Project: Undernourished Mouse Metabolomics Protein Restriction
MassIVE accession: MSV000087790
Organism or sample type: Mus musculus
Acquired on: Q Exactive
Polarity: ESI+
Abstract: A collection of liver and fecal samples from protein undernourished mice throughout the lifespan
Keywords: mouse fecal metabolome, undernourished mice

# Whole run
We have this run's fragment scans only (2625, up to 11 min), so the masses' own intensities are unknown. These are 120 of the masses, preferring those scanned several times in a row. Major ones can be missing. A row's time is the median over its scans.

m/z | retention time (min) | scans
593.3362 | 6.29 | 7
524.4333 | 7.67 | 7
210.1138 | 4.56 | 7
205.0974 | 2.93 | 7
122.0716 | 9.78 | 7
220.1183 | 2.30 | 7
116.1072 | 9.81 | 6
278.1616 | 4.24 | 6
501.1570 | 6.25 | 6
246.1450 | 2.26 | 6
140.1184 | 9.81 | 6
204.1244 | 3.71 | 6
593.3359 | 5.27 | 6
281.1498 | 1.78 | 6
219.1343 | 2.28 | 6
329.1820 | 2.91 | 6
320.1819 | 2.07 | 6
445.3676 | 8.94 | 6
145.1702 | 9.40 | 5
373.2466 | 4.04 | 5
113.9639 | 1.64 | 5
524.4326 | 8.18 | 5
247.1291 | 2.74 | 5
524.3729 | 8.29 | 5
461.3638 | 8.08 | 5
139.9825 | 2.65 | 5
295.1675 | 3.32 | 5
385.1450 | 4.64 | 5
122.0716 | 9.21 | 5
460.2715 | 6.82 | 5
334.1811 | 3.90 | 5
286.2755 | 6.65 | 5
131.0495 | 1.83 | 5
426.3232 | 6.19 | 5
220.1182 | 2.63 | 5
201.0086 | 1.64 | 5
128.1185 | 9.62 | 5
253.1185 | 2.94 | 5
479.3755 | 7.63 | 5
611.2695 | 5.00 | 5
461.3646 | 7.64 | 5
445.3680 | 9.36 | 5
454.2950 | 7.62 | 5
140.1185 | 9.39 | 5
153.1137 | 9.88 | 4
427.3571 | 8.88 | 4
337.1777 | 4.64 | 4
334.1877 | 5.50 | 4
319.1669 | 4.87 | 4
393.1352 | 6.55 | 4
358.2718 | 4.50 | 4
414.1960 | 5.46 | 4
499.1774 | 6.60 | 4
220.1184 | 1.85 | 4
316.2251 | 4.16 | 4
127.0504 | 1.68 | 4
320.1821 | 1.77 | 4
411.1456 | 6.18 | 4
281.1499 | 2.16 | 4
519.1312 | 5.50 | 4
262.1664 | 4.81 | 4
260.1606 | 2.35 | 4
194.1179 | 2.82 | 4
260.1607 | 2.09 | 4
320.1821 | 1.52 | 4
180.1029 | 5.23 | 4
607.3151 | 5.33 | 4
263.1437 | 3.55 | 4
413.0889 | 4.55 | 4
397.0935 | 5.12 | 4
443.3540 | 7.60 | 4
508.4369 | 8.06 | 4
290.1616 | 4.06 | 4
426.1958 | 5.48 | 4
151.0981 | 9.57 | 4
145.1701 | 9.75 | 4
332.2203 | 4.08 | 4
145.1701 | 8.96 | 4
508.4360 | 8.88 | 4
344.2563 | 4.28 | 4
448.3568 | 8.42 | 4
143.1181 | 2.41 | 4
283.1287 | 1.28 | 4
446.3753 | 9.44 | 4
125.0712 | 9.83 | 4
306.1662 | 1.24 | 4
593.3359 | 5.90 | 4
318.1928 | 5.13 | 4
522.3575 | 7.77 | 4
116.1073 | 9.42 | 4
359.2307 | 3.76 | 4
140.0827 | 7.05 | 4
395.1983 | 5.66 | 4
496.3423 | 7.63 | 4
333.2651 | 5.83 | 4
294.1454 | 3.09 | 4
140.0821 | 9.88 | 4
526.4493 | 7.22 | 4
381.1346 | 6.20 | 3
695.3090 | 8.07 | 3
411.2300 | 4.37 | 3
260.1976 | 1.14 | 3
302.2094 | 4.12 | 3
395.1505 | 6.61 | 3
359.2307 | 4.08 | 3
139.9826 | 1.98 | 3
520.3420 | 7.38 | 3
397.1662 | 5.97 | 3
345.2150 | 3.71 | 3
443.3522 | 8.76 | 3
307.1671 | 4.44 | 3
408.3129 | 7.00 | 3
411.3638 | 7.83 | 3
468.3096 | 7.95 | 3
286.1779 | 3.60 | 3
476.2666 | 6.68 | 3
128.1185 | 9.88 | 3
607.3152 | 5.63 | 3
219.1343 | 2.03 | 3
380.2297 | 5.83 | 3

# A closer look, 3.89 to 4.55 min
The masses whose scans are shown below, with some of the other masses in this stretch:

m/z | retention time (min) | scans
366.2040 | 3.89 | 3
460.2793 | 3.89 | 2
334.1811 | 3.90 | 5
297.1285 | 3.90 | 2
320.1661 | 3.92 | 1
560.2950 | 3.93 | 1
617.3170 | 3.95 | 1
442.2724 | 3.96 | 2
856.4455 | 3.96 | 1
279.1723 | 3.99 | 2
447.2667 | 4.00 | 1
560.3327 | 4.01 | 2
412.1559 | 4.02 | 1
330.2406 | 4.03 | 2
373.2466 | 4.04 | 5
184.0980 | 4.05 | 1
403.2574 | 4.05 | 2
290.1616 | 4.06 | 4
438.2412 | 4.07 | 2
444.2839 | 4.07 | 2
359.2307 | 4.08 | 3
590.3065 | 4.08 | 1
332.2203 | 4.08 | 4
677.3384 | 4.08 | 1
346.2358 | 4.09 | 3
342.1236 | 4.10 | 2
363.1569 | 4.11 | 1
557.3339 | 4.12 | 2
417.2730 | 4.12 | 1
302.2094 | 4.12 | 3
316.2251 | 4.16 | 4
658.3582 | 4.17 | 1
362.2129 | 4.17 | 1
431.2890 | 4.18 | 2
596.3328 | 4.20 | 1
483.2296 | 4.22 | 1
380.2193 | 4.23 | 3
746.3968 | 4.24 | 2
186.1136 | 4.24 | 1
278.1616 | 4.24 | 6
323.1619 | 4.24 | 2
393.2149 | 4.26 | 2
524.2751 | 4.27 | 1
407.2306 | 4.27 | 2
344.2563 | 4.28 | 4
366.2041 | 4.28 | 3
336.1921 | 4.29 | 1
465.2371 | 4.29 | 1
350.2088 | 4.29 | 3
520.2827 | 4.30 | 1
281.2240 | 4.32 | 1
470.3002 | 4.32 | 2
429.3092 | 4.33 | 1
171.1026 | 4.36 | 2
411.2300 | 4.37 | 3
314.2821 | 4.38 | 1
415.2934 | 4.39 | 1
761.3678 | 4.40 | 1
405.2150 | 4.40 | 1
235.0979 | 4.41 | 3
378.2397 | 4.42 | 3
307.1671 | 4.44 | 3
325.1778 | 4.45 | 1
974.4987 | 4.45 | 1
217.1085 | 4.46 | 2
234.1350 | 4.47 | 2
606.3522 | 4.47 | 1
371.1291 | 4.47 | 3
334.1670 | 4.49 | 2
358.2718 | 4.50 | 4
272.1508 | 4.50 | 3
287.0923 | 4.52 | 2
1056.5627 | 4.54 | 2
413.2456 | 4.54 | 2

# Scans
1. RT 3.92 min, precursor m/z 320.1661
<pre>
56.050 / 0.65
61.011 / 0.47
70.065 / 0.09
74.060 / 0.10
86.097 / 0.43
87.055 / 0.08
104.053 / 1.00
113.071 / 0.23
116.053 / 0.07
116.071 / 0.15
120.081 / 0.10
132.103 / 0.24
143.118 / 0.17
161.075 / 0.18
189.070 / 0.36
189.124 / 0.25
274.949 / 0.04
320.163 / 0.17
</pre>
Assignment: C13H26N3O4S+; most likely C13H25N3O4S as [M+H]+. No structure assigned. Likely class: Carboxylic acids and derivatives.
Assigned peaks:
- m/z 320.163 C13H26N3O4S+ precursor
- m/z 189.124 C8H17N2O3+ (loss of C5H9NOS)
- m/z 189.070 C7H13N2O2S+ (loss of C6H13NO2)
- m/z 161.075 C6H13N2OS+ (loss of C7H13NO3)
- m/z 143.118 C7H15N2O+ (loss of C6H11NO3S)
- m/z 132.103 C6H14NO2+ (loss of C7H12N2O2S)
- m/z 120.081 C8H10N+
- m/z 116.071 C5H10NO2+
- m/z 116.053 C5H10NS+
- m/z 113.071 C5H9N2O+
- m/z 104.053 C4H10NS+
- m/z 87.055 C3H7N2O+
- m/z 86.097 C5H12N+
- m/z 74.060 C3H8NO+
- m/z 70.065 C4H8N+
- m/z 61.011 C2H5S+
- m/z 56.050 C3H6N+

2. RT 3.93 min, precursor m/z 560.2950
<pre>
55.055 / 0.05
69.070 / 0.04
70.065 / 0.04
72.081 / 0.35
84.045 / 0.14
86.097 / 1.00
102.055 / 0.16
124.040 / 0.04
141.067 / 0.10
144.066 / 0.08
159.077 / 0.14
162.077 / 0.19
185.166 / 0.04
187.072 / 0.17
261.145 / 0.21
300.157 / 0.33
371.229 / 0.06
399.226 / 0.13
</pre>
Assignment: C24H42N5O10+; most likely C24H41N5O10 as [M+H]+. No structure assigned. Likely class: Carboxylic acids and derivatives.
Assigned peaks:
- m/z 300.157 C13H22N3O5+
- m/z 261.145 C11H21N2O5+
- m/z 187.072 C7H11N2O4+
- m/z 185.166 C10H21N2O+
- m/z 159.077 C6H11N2O3+
- m/z 144.066 C6H10NO3+
- m/z 141.067 C6H9N2O2+
- m/z 124.040 C6H6NO2+
- m/z 102.055 C4H8NO2+
- m/z 86.097 C5H12N+
- m/z 84.045 C4H6NO+
- m/z 72.081 C4H10N+
- m/z 70.065 C4H8N+
- m/z 69.070 C5H9+
- m/z 55.055 C4H7+

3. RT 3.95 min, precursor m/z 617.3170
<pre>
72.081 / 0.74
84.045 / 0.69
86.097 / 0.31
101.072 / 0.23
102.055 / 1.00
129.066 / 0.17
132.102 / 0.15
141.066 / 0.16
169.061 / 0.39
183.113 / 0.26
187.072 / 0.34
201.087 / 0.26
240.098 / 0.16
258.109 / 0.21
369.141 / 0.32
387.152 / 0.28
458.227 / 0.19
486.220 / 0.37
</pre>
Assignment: C26H45N6O11+; most likely C26H44N6O11 as [M+H]+. No structure assigned. This scan alone may not settle the call.
Assigned peaks:
- m/z 486.220 C20H32N5O9+ (loss of C6H13NO2)
- m/z 258.109 C10H16N3O5+
- m/z 240.098 C10H14N3O4+
- m/z 201.087 C8H13N2O4+
- m/z 183.113 C9H15N2O2+
- m/z 169.061 C7H9N2O3+
- m/z 141.066 C6H9N2O2+
- m/z 132.102 C6H14NO2+
- m/z 129.066 C5H9N2O2+
- m/z 102.055 C4H8NO2+
- m/z 101.072 C4H9N2O+
- m/z 86.097 C5H12N+
- m/z 84.045 C4H6NO+
- m/z 72.081 C4H10N+

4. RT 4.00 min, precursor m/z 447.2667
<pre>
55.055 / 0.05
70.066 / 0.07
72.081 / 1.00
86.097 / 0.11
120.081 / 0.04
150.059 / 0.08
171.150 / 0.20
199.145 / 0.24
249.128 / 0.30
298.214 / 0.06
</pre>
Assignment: C20H39N4O5S+; most likely C20H38N4O5S as [M+H]+. No structure assigned. Likely class: Polypeptides.
Assigned peaks:
- m/z 298.214 C15H28N3O3+ (loss of C5H11NO2S)
- m/z 249.128 C10H21N2O3S+ (loss of C10H18N2O2)
- m/z 199.145 C10H19N2O2+
- m/z 171.150 C9H19N2O+
- m/z 150.059 C5H12NO2S+
- m/z 120.081 C8H10N+
- m/z 86.097 C5H12N+
- m/z 72.081 C4H10N+
- m/z 70.066 C4H8N+
- m/z 55.055 C4H7+
Candidates for C20H38N4O5S [M+H]+, with the chance of each:
- CSCCC(NC(=O)C(NC(=O)C(NC(=O)C(N)C(C)C)C(C)C)C(C)C)C(=O)O (in silico) 17%
- none of these 83%

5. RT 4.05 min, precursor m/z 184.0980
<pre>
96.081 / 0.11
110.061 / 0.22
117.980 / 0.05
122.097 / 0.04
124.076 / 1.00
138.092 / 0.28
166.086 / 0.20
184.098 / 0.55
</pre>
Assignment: C9H14NO3+; most likely C9H13NO3 as [M+H]+. No structure assigned.
Assigned peaks:
- m/z 184.098 C9H14NO3+ precursor
- m/z 166.086 C9H12NO2+ (loss of H2O)
- m/z 138.092 C8H12NO+ (loss of CH2O2)
- m/z 124.076 C7H10NO+ (loss of C2H4O2)
- m/z 122.097 C8H12N+ (loss of CH2O3)
- m/z 110.061 C6H8NO+ (loss of C3H6O2)
- m/z 96.081 C6H10N+ (loss of C3H4O3)
Candidates for C9H13NO3 [M+H]+, with the chance of each:
- CC1(C)OC(=O)C2C(=O)NCCC21 7%
- O=C(O)CC12CCCN1C(=O)CC2 (in silico) 4%
- none of these 89%

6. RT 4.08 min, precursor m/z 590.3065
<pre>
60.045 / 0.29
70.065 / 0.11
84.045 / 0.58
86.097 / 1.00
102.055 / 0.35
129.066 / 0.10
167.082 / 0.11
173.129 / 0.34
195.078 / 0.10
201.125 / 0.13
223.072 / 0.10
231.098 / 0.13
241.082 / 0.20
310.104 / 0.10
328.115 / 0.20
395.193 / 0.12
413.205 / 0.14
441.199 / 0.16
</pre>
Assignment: C25H44N5O11+; most likely C25H43N5O11 as [M+H]+. No structure assigned. Likely class: Polypeptides.
Assigned peaks:
- m/z 441.199 C19H29N4O8+ (loss of C6H15NO3)
- m/z 328.115 C13H18N3O7+
- m/z 310.104 C13H16N3O6+
- m/z 241.082 C10H13N2O5+
- m/z 231.098 C9H15N2O5+
- m/z 223.072 C10H11N2O4+
- m/z 201.125 C9H17N2O3+
- m/z 195.078 C9H11N2O3+
- m/z 173.129 C8H17N2O2+
- m/z 167.082 C8H11N2O2+
- m/z 129.066 C5H9N2O2+
- m/z 102.055 C4H8NO2+
- m/z 86.097 C5H12N+
- m/z 84.045 C4H6NO+
- m/z 70.065 C4H8N+
- m/z 60.045 C2H6NO+

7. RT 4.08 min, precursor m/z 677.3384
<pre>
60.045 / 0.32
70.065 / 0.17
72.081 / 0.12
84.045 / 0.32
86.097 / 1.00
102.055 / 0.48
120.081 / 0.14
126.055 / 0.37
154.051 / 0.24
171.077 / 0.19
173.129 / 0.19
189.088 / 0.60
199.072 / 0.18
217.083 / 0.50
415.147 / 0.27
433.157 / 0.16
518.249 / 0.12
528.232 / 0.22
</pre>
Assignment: C28H49N6O13+; most likely C28H48N6O13 as [M+H]+. No structure assigned.
Assigned peaks:
- m/z 173.129 C8H17N2O2+
- m/z 171.077 C7H11N2O3+
- m/z 154.051 C7H8NO3+
- m/z 126.055 C6H8NO2+
- m/z 120.081 C8H10N+
- m/z 102.055 C4H8NO2+
- m/z 86.097 C5H12N+
- m/z 84.045 C4H6NO+
- m/z 72.081 C4H10N+
- m/z 70.065 C4H8N+
- m/z 60.045 C2H6NO+

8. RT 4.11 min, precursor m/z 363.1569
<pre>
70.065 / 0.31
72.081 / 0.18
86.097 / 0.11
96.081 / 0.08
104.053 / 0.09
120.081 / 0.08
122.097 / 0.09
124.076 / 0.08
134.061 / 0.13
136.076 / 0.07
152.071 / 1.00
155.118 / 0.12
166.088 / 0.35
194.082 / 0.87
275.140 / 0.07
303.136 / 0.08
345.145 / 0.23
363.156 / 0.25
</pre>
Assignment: C18H23N2O6+; most likely C18H22N2O6 as [M+H]+. No structure assigned.
Assigned peaks:
- m/z 363.156 C18H23N2O6+ precursor
- m/z 345.145 C18H21N2O5+ (loss of H2O)
- m/z 303.136 C16H19N2O4+ (loss of C2H4O2)
- m/z 275.140 C15H19N2O3+ (loss of C3H4O3)
- m/z 194.082 C10H12NO3+ (loss of C8H11NO3)
- m/z 166.088 C9H12NO2+ (loss of C9H11NO4)
- m/z 155.118 C8H15N2O+
- m/z 152.071 C8H10NO2+
- m/z 136.076 C8H10NO+
- m/z 134.061 C8H8NO+
- m/z 124.076 C7H10NO+
- m/z 122.097 C8H12N+
- m/z 120.081 C8H10N+
- m/z 96.081 C6H10N+
- m/z 86.097 C5H12N+
- m/z 72.081 C4H10N+
- m/z 70.065 C4H8N+

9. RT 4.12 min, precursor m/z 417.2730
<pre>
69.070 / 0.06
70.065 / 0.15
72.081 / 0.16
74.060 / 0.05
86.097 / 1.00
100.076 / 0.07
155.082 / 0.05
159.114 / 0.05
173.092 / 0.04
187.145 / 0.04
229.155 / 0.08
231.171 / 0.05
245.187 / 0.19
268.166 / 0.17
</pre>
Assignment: C19H37N4O6+; most likely C19H36N4O6 as [M+H]+. No structure assigned. Likely class: Polypeptides.
Assigned peaks:
- m/z 268.166 C13H22N3O3+ (loss of C6H15NO3)
- m/z 245.187 C12H25N2O3+ (loss of C7H12N2O3)
- m/z 231.171 C11H23N2O3+ (loss of C8H14N2O3)
- m/z 229.155 C11H21N2O3+ (loss of C8H16N2O3)
- m/z 187.145 C9H19N2O2+
- m/z 173.092 C7H13N2O3+
- m/z 159.114 C7H15N2O2+
- m/z 155.082 C7H11N2O2+
- m/z 100.076 C5H10NO+
- m/z 86.097 C5H12N+
- m/z 74.060 C3H8NO+
- m/z 72.081 C4H10N+
- m/z 70.065 C4H8N+
- m/z 69.070 C5H9+
Candidates for C19H36N4O6 [M+H]+, with the chance of each:
- CCC(C)C(NC(=O)C(CC(C)C)NC(=O)C(NC(=O)C(C)N)C(C)O)C(=O)O (in silico) 7%
- CCC(C)C(NC(=O)C(NC(=O)C(C)N)C(C)O)C(=O)NC(CC(C)C)C(=O)O (in silico) 4%
- CCC(C)C(NC(=O)C(NC(=O)C(NC(=O)C(C)N)C(C)O)C(C)CC)C(=O)O (in silico) 3%
- none of these 86%

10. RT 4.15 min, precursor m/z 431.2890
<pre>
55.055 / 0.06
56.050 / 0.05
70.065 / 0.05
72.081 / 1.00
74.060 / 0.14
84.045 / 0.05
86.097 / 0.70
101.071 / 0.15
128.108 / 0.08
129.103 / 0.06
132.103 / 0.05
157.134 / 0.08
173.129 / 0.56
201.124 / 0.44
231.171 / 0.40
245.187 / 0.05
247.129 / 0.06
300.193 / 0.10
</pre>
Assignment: C20H39N4O6+; most likely C20H38N4O6 as [M+H]+. No structure assigned.
Assigned peaks:
- m/z 300.193 C14H26N3O4+ (loss of C6H13NO2)
- m/z 247.129 C10H19N2O5+ (loss of C10H20N2O)
- m/z 245.187 C12H25N2O3+ (loss of C8H14N2O3)
- m/z 231.171 C11H23N2O3+
- m/z 201.124 C9H17N2O3+
- m/z 173.129 C8H17N2O2+
- m/z 157.134 C8H17N2O+
- m/z 132.103 C6H14NO2+
- m/z 129.103 C6H13N2O+
- m/z 128.108 C7H14NO+
- m/z 101.071 C4H9N2O+
- m/z 86.097 C5H12N+
- m/z 84.045 C4H6NO+
- m/z 74.060 C3H8NO+
- m/z 72.081 C4H10N+
- m/z 70.065 C4H8N+
- m/z 56.050 C3H6N+
- m/z 55.055 C4H7+

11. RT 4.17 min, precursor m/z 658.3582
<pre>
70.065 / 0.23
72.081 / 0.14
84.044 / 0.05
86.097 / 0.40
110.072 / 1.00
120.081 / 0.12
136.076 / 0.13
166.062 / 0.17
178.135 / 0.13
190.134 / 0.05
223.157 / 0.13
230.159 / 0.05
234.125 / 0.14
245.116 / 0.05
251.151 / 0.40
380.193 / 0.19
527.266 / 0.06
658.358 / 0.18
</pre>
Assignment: Tentative composition C32H48N7O8+. The call may need more than this one scan.
Assigned peaks:
- m/z 658.358 C32H48N7O8+ precursor
- m/z 380.193 C17H26N5O5+
- m/z 234.125 C12H16N3O2+
- m/z 190.134 C11H16N3+
- m/z 178.135 C10H16N3+
- m/z 166.062 C7H8N3O2+
- m/z 136.076 C8H10NO+
- m/z 120.081 C8H10N+
- m/z 110.072 C5H8N3+
- m/z 86.097 C5H12N+
- m/z 84.044 C4H6NO+
- m/z 72.081 C4H10N+
- m/z 70.065 C4H8N+

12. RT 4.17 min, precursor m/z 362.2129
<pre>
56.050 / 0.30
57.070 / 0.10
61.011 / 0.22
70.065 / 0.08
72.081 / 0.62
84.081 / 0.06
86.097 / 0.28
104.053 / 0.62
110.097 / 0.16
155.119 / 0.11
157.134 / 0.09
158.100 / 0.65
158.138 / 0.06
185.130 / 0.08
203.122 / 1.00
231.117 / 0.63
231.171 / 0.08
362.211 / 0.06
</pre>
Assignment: C16H32N3O4S+; most likely C16H31N3O4S as [M+H]+. No structure assigned.
Assigned peaks:
- m/z 362.211 C16H32N3O4S+ precursor
- m/z 231.171 C11H23N2O3+ (loss of C5H9NOS)
- m/z 231.117 C10H19N2O2S+ (loss of C6H13NO2)
- m/z 203.122 C9H19N2OS+ (loss of C7H13NO3)
- m/z 185.130 C9H17N2O2+ (loss of C7H15NO2S)
- m/z 158.100 C8H16NS+
- m/z 157.134 C8H17N2O+
- m/z 155.119 C8H15N2O+
- m/z 110.097 C7H12N+
- m/z 104.053 C4H10NS+
- m/z 86.097 C5H12N+
- m/z 84.081 C5H10N+
- m/z 72.081 C4H10N+
- m/z 70.065 C4H8N+
- m/z 61.011 C2H5S+
- m/z 57.070 C4H9+
- m/z 56.050 C3H6N+

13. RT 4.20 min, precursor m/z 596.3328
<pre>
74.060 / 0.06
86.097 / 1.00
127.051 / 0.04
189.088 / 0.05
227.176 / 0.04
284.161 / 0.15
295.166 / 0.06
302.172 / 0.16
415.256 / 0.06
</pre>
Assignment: Tentative composition C28H46N5O9+. This ion alone may not settle the call.
Assigned peaks:
- m/z 415.256 C19H35N4O6+ (loss of C9H11NO3)
- m/z 302.172 C13H24N3O5+
- m/z 295.166 C15H23N2O4+
- m/z 284.161 C13H22N3O4+
- m/z 227.176 C12H23N2O2+
- m/z 189.088 C7H13N2O4+
- m/z 127.051 C5H7N2O2+
- m/z 86.097 C5H12N+
- m/z 74.060 C3H8NO+

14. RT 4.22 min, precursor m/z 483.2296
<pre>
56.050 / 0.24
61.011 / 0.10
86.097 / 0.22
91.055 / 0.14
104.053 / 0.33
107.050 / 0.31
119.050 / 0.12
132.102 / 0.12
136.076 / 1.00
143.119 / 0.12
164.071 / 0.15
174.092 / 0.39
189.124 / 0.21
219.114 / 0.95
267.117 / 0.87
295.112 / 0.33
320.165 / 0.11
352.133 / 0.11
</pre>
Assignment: C22H35N4O6S+; most likely C22H34N4O6S as [M+H]+. No structure assigned. Likely class: Polypeptides.
Assigned peaks:
- m/z 352.133 C16H22N3O4S+ (loss of C6H13NO2)
- m/z 295.112 C14H19N2O3S+ (loss of C8H16N2O3)
- m/z 267.117 C13H19N2O2S+
- m/z 219.114 C12H15N2O2+
- m/z 189.124 C8H17N2O3+
- m/z 174.092 C11H12NO+
- m/z 164.071 C9H10NO2+
- m/z 143.119 C7H15N2O+
- m/z 136.076 C8H10NO+
- m/z 132.102 C6H14NO2+
- m/z 119.050 C8H7O+
- m/z 107.050 C7H7O+
- m/z 104.053 C4H10NS+
- m/z 91.055 C7H7+
- m/z 86.097 C5H12N+
- m/z 61.011 C2H5S+
- m/z 56.050 C3H6N+

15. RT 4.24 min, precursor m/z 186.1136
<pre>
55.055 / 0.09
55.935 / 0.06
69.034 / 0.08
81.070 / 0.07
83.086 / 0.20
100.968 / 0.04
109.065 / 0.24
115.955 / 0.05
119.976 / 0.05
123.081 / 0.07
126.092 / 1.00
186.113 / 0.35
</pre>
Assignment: C9H16NO3+; most likely C9H15NO3 as [M+H]+. No structure assigned.
Assigned peaks:
- m/z 186.113 C9H16NO3+ precursor
- m/z 126.092 C7H12NO+ (loss of C2H4O2)
- m/z 123.081 C8H11O+ (loss of CH5NO2)
- m/z 109.065 C7H9O+ (loss of C2H7NO2)
- m/z 83.086 C6H11+ (loss of C3H5NO3)
- m/z 81.070 C6H9+ (loss of C3H7NO3)
- m/z 69.034 C4H5O+ (loss of C5H11NO2)
- m/z 55.055 C4H7+ (loss of C5H9NO3)

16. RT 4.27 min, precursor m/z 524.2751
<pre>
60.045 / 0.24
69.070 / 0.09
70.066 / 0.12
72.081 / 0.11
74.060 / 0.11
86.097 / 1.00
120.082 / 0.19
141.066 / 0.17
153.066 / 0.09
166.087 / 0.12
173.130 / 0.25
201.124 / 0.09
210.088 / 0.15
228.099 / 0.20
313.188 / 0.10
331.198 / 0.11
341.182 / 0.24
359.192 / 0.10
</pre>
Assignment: C24H38N5O8+; most likely C24H37N5O8 as [M+H]+. No structure assigned. Likely class: Carboxylic acids and derivatives.
Assigned peaks:
- m/z 359.192 C15H27N4O6+ (loss of C9H11NO2)
- m/z 341.182 C15H25N4O5+ (loss of C9H13NO3)
- m/z 331.198 C14H27N4O5+ (loss of C10H11NO3)
- m/z 228.099 C9H14N3O4+
- m/z 210.088 C9H12N3O3+
- m/z 201.124 C9H17N2O3+
- m/z 173.130 C8H17N2O2+
- m/z 166.087 C9H12NO2+
- m/z 153.066 C7H9N2O2+
- m/z 141.066 C6H9N2O2+
- m/z 120.082 C8H10N+
- m/z 86.097 C5H12N+
- m/z 74.060 C3H8NO+
- m/z 72.081 C4H10N+
- m/z 70.066 C4H8N+
- m/z 69.070 C5H9+
- m/z 60.045 C2H6NO+

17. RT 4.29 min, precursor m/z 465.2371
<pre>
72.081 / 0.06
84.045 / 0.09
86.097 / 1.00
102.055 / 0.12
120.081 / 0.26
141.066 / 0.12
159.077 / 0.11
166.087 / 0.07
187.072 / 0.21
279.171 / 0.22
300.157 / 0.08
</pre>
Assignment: C22H33N4O7+; most likely C22H32N4O7 as [M+H]+. No structure assigned. Likely class: Polypeptides.
Assigned peaks:
- m/z 300.157 C13H22N3O5+ (loss of C9H11NO2)
- m/z 279.171 C15H23N2O3+ (loss of C7H10N2O4)
- m/z 187.072 C7H11N2O4+
- m/z 166.087 C9H12NO2+
- m/z 159.077 C6H11N2O3+
- m/z 141.066 C6H9N2O2+
- m/z 120.081 C8H10N+
- m/z 102.055 C4H8NO2+
- m/z 86.097 C5H12N+
- m/z 84.045 C4H6NO+
- m/z 72.081 C4H10N+

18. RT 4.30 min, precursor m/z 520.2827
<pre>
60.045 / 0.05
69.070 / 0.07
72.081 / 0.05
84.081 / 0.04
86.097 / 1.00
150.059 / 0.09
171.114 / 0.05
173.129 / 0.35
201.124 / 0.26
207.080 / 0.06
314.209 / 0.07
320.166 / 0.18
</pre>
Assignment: C22H42N5O7S+; most likely C22H41N5O7S as [M+H]+. No structure assigned. Likely class: Polypeptides.
Assigned peaks:
- m/z 320.166 C13H26N3O4S+
- m/z 314.209 C15H28N3O4+
- m/z 201.124 C9H17N2O3+
- m/z 173.129 C8H17N2O2+
- m/z 171.114 C8H15N2O2+
- m/z 150.059 C5H12NO2S+
- m/z 86.097 C5H12N+
- m/z 84.081 C5H10N+
- m/z 72.081 C4H10N+
- m/z 69.070 C5H9+
- m/z 60.045 C2H6NO+

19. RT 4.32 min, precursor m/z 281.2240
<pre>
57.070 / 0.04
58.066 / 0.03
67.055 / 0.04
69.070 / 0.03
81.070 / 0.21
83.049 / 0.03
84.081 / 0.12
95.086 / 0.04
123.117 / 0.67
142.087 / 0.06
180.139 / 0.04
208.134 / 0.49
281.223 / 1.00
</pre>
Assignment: C16H29N2O2+; most likely C16H28N2O2 as [M+H]+. No structure assigned.
Assigned peaks:
- m/z 281.223 C16H29N2O2+ precursor
- m/z 208.134 C12H18NO2+ (loss of C4H11N)
- m/z 180.139 C11H18NO+ (loss of C5H11NO)
- m/z 142.087 C7H12NO2+ (loss of C9H17N)
- m/z 123.117 C9H15+ (loss of C7H14N2O2)
- m/z 95.086 C7H11+ (loss of C9H18N2O2)
- m/z 84.081 C5H10N+ (loss of C11H19NO2)
- m/z 83.049 C5H7O+ (loss of C11H22N2O)
- m/z 81.070 C6H9+
- m/z 69.070 C5H9+
- m/z 67.055 C5H7+
- m/z 58.066 C3H8N+
- m/z 57.070 C4H9+
Candidates for C16H28N2O2 [M+H]+, with the chance of each:
- CC(C)C1CC(=O)N(C2CC(C)(C)NC(C)(C)C2)C1=O 23%
- CCCC1CC(=O)N(C2CC(C)(C)NC(C)(C)C2)C1=O 8%
- none of these 69%

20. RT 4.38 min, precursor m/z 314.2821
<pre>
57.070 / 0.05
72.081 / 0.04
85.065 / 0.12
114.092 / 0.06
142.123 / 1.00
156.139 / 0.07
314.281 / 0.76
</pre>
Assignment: C17H36N3O2+; most likely C17H35N3O2 as [M+H]+. No structure assigned.
Assigned peaks:
- m/z 314.281 C17H36N3O2+ precursor
- m/z 156.139 C9H18NO+ (loss of C8H18N2O)
- m/z 142.123 C8H16NO+ (loss of C9H20N2O)
- m/z 114.092 C6H12NO+
- m/z 85.065 C5H9O+
- m/z 72.081 C4H10N+
- m/z 57.070 C4H9+

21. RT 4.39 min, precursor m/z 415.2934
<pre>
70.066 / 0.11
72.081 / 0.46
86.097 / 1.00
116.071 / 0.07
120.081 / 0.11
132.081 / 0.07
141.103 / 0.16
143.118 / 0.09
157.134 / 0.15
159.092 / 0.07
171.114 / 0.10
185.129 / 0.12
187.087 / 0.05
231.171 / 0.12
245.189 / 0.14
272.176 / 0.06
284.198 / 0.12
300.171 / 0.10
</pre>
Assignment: C20H39N4O5+; most likely C20H38N4O5 as [M+H]+. No structure assigned. Likely class: Polypeptides.
Assigned peaks:
- m/z 284.198 C14H26N3O3+ (loss of C6H13NO2)
- m/z 245.189 C17H25O+
- m/z 231.171 C11H23N2O3+ (loss of C9H16N2O2)
- m/z 187.087 C11H11N2O+
- m/z 185.129 C9H17N2O2+
- m/z 171.114 C8H15N2O2+
- m/z 159.092 C10H11N2+
- m/z 157.134 C8H17N2O+
- m/z 143.118 C7H15N2O+
- m/z 141.103 C7H13N2O+
- m/z 132.081 C9H10N+
- m/z 120.081 C8H10N+
- m/z 116.071 C5H10NO2+
- m/z 86.097 C5H12N+
- m/z 72.081 C4H10N+
- m/z 70.066 C4H8N+
Candidates for C20H38N4O5 [M+H]+, with the chance of each:
- CCC(C)C(NC(=O)C(NC(=O)C(NC(=O)C(C)N)C(C)CC)C(C)C)C(=O)O (in silico) 7%
- CCC(C)C(NC(=O)C(C)N)C(=O)NC(C(=O)NC(CC(C)C)C(=O)O)C(C)C (in silico) 3%
- none of these 90%

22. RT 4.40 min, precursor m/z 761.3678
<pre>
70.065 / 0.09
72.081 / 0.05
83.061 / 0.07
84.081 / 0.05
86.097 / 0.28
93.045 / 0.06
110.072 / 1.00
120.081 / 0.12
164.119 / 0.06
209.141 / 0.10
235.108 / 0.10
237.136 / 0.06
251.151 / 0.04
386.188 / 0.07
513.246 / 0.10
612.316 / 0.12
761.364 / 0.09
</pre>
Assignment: Small ions: 120.081 C8H10N+, 86.097 C5H12N+, 83.061 C4H7N2+, 72.081 C4H10N+, 70.065 C4H8N+. Commonly read as 86.097 (leucine or isoleucine immonium), though other structures fit. No formula scored well. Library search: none.

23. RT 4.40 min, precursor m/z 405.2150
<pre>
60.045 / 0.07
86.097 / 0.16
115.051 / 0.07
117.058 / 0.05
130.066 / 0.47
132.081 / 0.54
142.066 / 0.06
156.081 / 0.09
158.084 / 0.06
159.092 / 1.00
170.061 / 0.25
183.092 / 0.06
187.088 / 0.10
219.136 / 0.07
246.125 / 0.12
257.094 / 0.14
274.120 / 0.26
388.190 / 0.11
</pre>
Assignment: [M+H]+ of C20H28N4O5; a weak lead is CCC(C)C(NC(=O)C(CO)NC(=O)C(N)Cc1c[nH]c2ccccc12)C(=O)O or something close to it. Likely class: Polypeptides.
Assigned peaks:
- m/z 388.190 C20H26N3O5+ (loss of NH3)
- m/z 274.120 C14H16N3O3+ (loss of C6H13NO2)
- m/z 257.094 C14H13N2O3+ (loss of C6H16N2O2)
- m/z 246.125 C13H16N3O2+ (loss of C7H13NO3)
- m/z 219.136 C9H19N2O4+ (loss of C11H10N2O)
- m/z 187.088 C11H11N2O+
- m/z 183.092 C12H11N2+
- m/z 170.061 C11H8NO+
- m/z 159.092 C10H11N2+
- m/z 156.081 C11H10N+
- m/z 142.066 C10H8N+
- m/z 132.081 C9H10N+
- m/z 130.066 C9H8N+
- m/z 115.051 C4H7N2O2+
- m/z 86.097 C5H12N+
- m/z 60.045 C2H6NO+
Candidates for C20H28N4O5 [M+H]+, with the chance of each:
- CCC(C)C(NC(=O)C(CO)NC(=O)C(N)Cc1c[nH]c2ccccc12)C(=O)O 11%
- CC(C)CC(NC(=O)C(CO)NC(=O)C(N)Cc1c[nH]c2ccccc12)C(=O)O 4%
- none of these 85%

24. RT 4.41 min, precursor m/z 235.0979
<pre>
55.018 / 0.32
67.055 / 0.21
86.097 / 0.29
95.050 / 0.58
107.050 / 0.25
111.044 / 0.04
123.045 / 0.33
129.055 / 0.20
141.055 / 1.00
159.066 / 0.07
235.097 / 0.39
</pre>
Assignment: Formula only (level 4): ion C13H15O4+; adduct uncertain.
Assigned peaks:
- m/z 235.097 C13H15O4+ precursor
- m/z 159.066 C7H11O4+ (loss of C6H4)
- m/z 141.055 C7H9O3+ (loss of C6H6O)
- m/z 129.055 C6H9O3+ (loss of C7H6O)
- m/z 123.045 C7H7O2+ (loss of C6H8O2)
- m/z 111.044 C6H7O2+ (loss of C7H8O2)
- m/z 107.050 C7H7O+ (loss of C6H8O3)
- m/z 95.050 C6H7O+ (loss of C7H8O3)
- m/z 67.055 C5H7+ (loss of C8H8O4)
- m/z 55.018 C3H3O+ (loss of C10H12O3)

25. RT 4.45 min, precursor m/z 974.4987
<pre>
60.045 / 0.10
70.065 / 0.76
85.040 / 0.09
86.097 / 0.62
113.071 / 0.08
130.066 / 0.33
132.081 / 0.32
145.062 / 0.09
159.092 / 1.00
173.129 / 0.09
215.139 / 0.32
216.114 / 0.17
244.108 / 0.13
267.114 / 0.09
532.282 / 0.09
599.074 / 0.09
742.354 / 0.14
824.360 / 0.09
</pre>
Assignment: Small ions: 132.081 C9H10N+, 130.066 C9H8N+, 113.071 C5H9N2O+, 86.097 C5H12N+, 85.040 C3H5N2O+, 70.065 C4H8N+, 60.045 C2H6NO+. Commonly read as 130.066 (indole methylene), 86.097 (leucine or isoleucine immonium), 70.065 (proline immonium), though other structures fit. No formula scored well. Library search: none.

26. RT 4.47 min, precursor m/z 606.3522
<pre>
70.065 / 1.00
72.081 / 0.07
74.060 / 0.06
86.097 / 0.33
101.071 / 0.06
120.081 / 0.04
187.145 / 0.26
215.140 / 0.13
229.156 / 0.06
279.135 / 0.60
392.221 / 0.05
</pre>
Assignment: C30H48N5O8+; most likely C30H47N5O8 as [M+H]+. No structure assigned. Likely class: Polypeptides.
Assigned peaks:
- m/z 392.221 C20H30N3O5+
- m/z 279.135 C14H19N2O4+
- m/z 229.156 C11H21N2O3+
- m/z 215.140 C10H19N2O3+
- m/z 187.145 C9H19N2O2+
- m/z 120.081 C8H10N+
- m/z 101.071 C4H9N2O+
- m/z 86.097 C5H12N+
- m/z 74.060 C3H8NO+
- m/z 72.081 C4H10N+
- m/z 70.065 C4H8N+

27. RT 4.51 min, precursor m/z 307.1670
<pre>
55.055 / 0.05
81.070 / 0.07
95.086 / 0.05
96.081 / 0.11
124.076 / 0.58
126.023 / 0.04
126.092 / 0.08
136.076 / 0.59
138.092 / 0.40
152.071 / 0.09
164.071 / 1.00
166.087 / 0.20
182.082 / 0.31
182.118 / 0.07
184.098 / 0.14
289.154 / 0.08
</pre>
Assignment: Ion formula C16H23N2O4+; adduct and structure open.
Assigned peaks:
- m/z 289.154 C16H21N2O3+ (loss of H2O)
- m/z 184.098 C9H14NO3+ (loss of C7H9NO)
- m/z 182.118 C10H16NO2+ (loss of C6H7NO2)
- m/z 182.082 C9H12NO3+ (loss of C7H11NO)
- m/z 166.087 C9H12NO2+ (loss of C7H11NO2)
- m/z 164.071 C9H10NO2+ (loss of C7H13NO2)
- m/z 152.071 C8H10NO2+ (loss of C8H13NO2)
- m/z 138.092 C8H12NO+ (loss of C8H11NO3)
- m/z 136.076 C8H10NO+ (loss of C8H13NO3)
- m/z 126.092 C7H12NO+ (loss of C9H11NO3)
- m/z 124.076 C7H10NO+ (loss of C9H13NO3)
- m/z 96.081 C6H10N+
- m/z 95.086 C7H11+
- m/z 81.070 C6H9+
- m/z 55.055 C4H7+

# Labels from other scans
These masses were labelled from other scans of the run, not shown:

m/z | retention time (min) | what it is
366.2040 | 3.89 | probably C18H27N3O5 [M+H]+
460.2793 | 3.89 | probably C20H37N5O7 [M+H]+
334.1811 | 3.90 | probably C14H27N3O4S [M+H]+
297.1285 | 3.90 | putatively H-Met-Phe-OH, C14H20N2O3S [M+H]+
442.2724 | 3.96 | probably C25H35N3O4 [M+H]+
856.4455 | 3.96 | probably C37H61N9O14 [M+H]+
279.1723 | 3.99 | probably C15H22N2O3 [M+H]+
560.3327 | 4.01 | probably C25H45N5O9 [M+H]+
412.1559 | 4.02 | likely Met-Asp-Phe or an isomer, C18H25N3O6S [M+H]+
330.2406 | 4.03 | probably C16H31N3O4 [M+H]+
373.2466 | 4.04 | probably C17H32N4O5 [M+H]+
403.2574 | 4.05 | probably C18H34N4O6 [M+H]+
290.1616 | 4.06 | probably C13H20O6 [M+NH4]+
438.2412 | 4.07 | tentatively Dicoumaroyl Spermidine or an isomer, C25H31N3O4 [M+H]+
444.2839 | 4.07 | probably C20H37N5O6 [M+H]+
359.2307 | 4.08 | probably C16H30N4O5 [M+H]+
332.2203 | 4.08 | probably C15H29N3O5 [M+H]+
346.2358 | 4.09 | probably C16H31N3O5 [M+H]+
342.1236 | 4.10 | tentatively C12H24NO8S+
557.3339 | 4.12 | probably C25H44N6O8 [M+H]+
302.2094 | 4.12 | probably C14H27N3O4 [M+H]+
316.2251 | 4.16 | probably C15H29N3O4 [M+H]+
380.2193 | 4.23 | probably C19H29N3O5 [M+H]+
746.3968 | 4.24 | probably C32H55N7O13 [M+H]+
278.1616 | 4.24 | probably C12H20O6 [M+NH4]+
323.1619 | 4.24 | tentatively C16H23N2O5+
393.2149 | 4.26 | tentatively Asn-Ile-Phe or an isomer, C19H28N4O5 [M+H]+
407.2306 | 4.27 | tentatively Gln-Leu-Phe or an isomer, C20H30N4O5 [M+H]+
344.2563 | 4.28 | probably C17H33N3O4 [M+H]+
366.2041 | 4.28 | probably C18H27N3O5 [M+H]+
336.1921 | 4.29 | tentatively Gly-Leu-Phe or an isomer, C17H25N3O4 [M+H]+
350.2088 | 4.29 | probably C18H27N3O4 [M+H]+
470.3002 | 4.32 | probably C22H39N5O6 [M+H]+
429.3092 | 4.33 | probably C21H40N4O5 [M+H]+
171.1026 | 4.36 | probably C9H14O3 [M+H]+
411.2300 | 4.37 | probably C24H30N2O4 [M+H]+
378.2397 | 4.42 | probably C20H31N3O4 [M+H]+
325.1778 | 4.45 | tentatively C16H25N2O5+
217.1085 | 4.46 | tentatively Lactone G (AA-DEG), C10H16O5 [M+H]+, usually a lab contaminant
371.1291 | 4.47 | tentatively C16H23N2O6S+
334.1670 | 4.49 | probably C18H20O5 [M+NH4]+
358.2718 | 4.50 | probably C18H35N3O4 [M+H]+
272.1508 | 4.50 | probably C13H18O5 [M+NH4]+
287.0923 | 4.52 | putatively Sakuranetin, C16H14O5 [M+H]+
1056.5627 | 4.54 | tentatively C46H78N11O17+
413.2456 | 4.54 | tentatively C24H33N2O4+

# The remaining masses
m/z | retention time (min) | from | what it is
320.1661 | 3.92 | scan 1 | probably C13H25N3O4S [M+H]+
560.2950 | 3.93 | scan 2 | probably C24H41N5O10 [M+H]+
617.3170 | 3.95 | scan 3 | probably C26H44N6O11 [M+H]+
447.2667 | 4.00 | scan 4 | probably C20H38N4O5S [M+H]+
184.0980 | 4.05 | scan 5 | probably C9H13NO3 [M+H]+
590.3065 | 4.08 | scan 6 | probably C25H43N5O11 [M+H]+
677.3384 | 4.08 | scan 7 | probably C28H48N6O13 [M+H]+
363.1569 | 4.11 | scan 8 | probably C18H22N2O6 [M+H]+
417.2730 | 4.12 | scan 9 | probably C19H36N4O6 [M+H]+
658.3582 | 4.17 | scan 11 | tentatively C32H48N7O8+
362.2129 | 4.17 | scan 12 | probably C16H31N3O4S [M+H]+
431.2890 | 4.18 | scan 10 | probably C20H38N4O6 [M+H]+
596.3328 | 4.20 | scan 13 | tentatively C28H46N5O9+
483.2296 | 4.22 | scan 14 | probably C22H34N4O6S [M+H]+
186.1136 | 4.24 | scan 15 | probably C9H15NO3 [M+H]+
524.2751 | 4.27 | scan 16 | probably C24H37N5O8 [M+H]+
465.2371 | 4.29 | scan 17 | probably C22H32N4O7 [M+H]+
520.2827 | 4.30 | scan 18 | probably C22H41N5O7S [M+H]+
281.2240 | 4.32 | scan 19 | probably C16H28N2O2 [M+H]+
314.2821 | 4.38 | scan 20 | probably C17H35N3O2 [M+H]+
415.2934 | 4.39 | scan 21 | probably C20H38N4O5 [M+H]+
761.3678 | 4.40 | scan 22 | unlabelled
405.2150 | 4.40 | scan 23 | tentatively CCC(C)C(NC(=O)C(CO)NC(=O)C(N)Cc1c[nH]c2ccccc12)C(=O)O or an isomer, C20H28N4O5 [M+H]+
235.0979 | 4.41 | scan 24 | C13H15O4+
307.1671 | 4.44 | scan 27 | C16H23N2O4+
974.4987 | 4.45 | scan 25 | unlabelled
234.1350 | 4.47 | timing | probably [M+NH4]+ of the molecule that gives 217.1085 (tentatively Lactone G (AA-DEG)), usually a lab contaminant
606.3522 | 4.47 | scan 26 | probably C30H47N5O8 [M+H]+

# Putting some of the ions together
- At 4.46 min, 2 masses probably come from one molecule, tentatively Lactone G (AA-DEG) (C10H16O5), usually a lab contaminant: 217.1085 [M+H]+ and 234.1350 [M+NH4]+.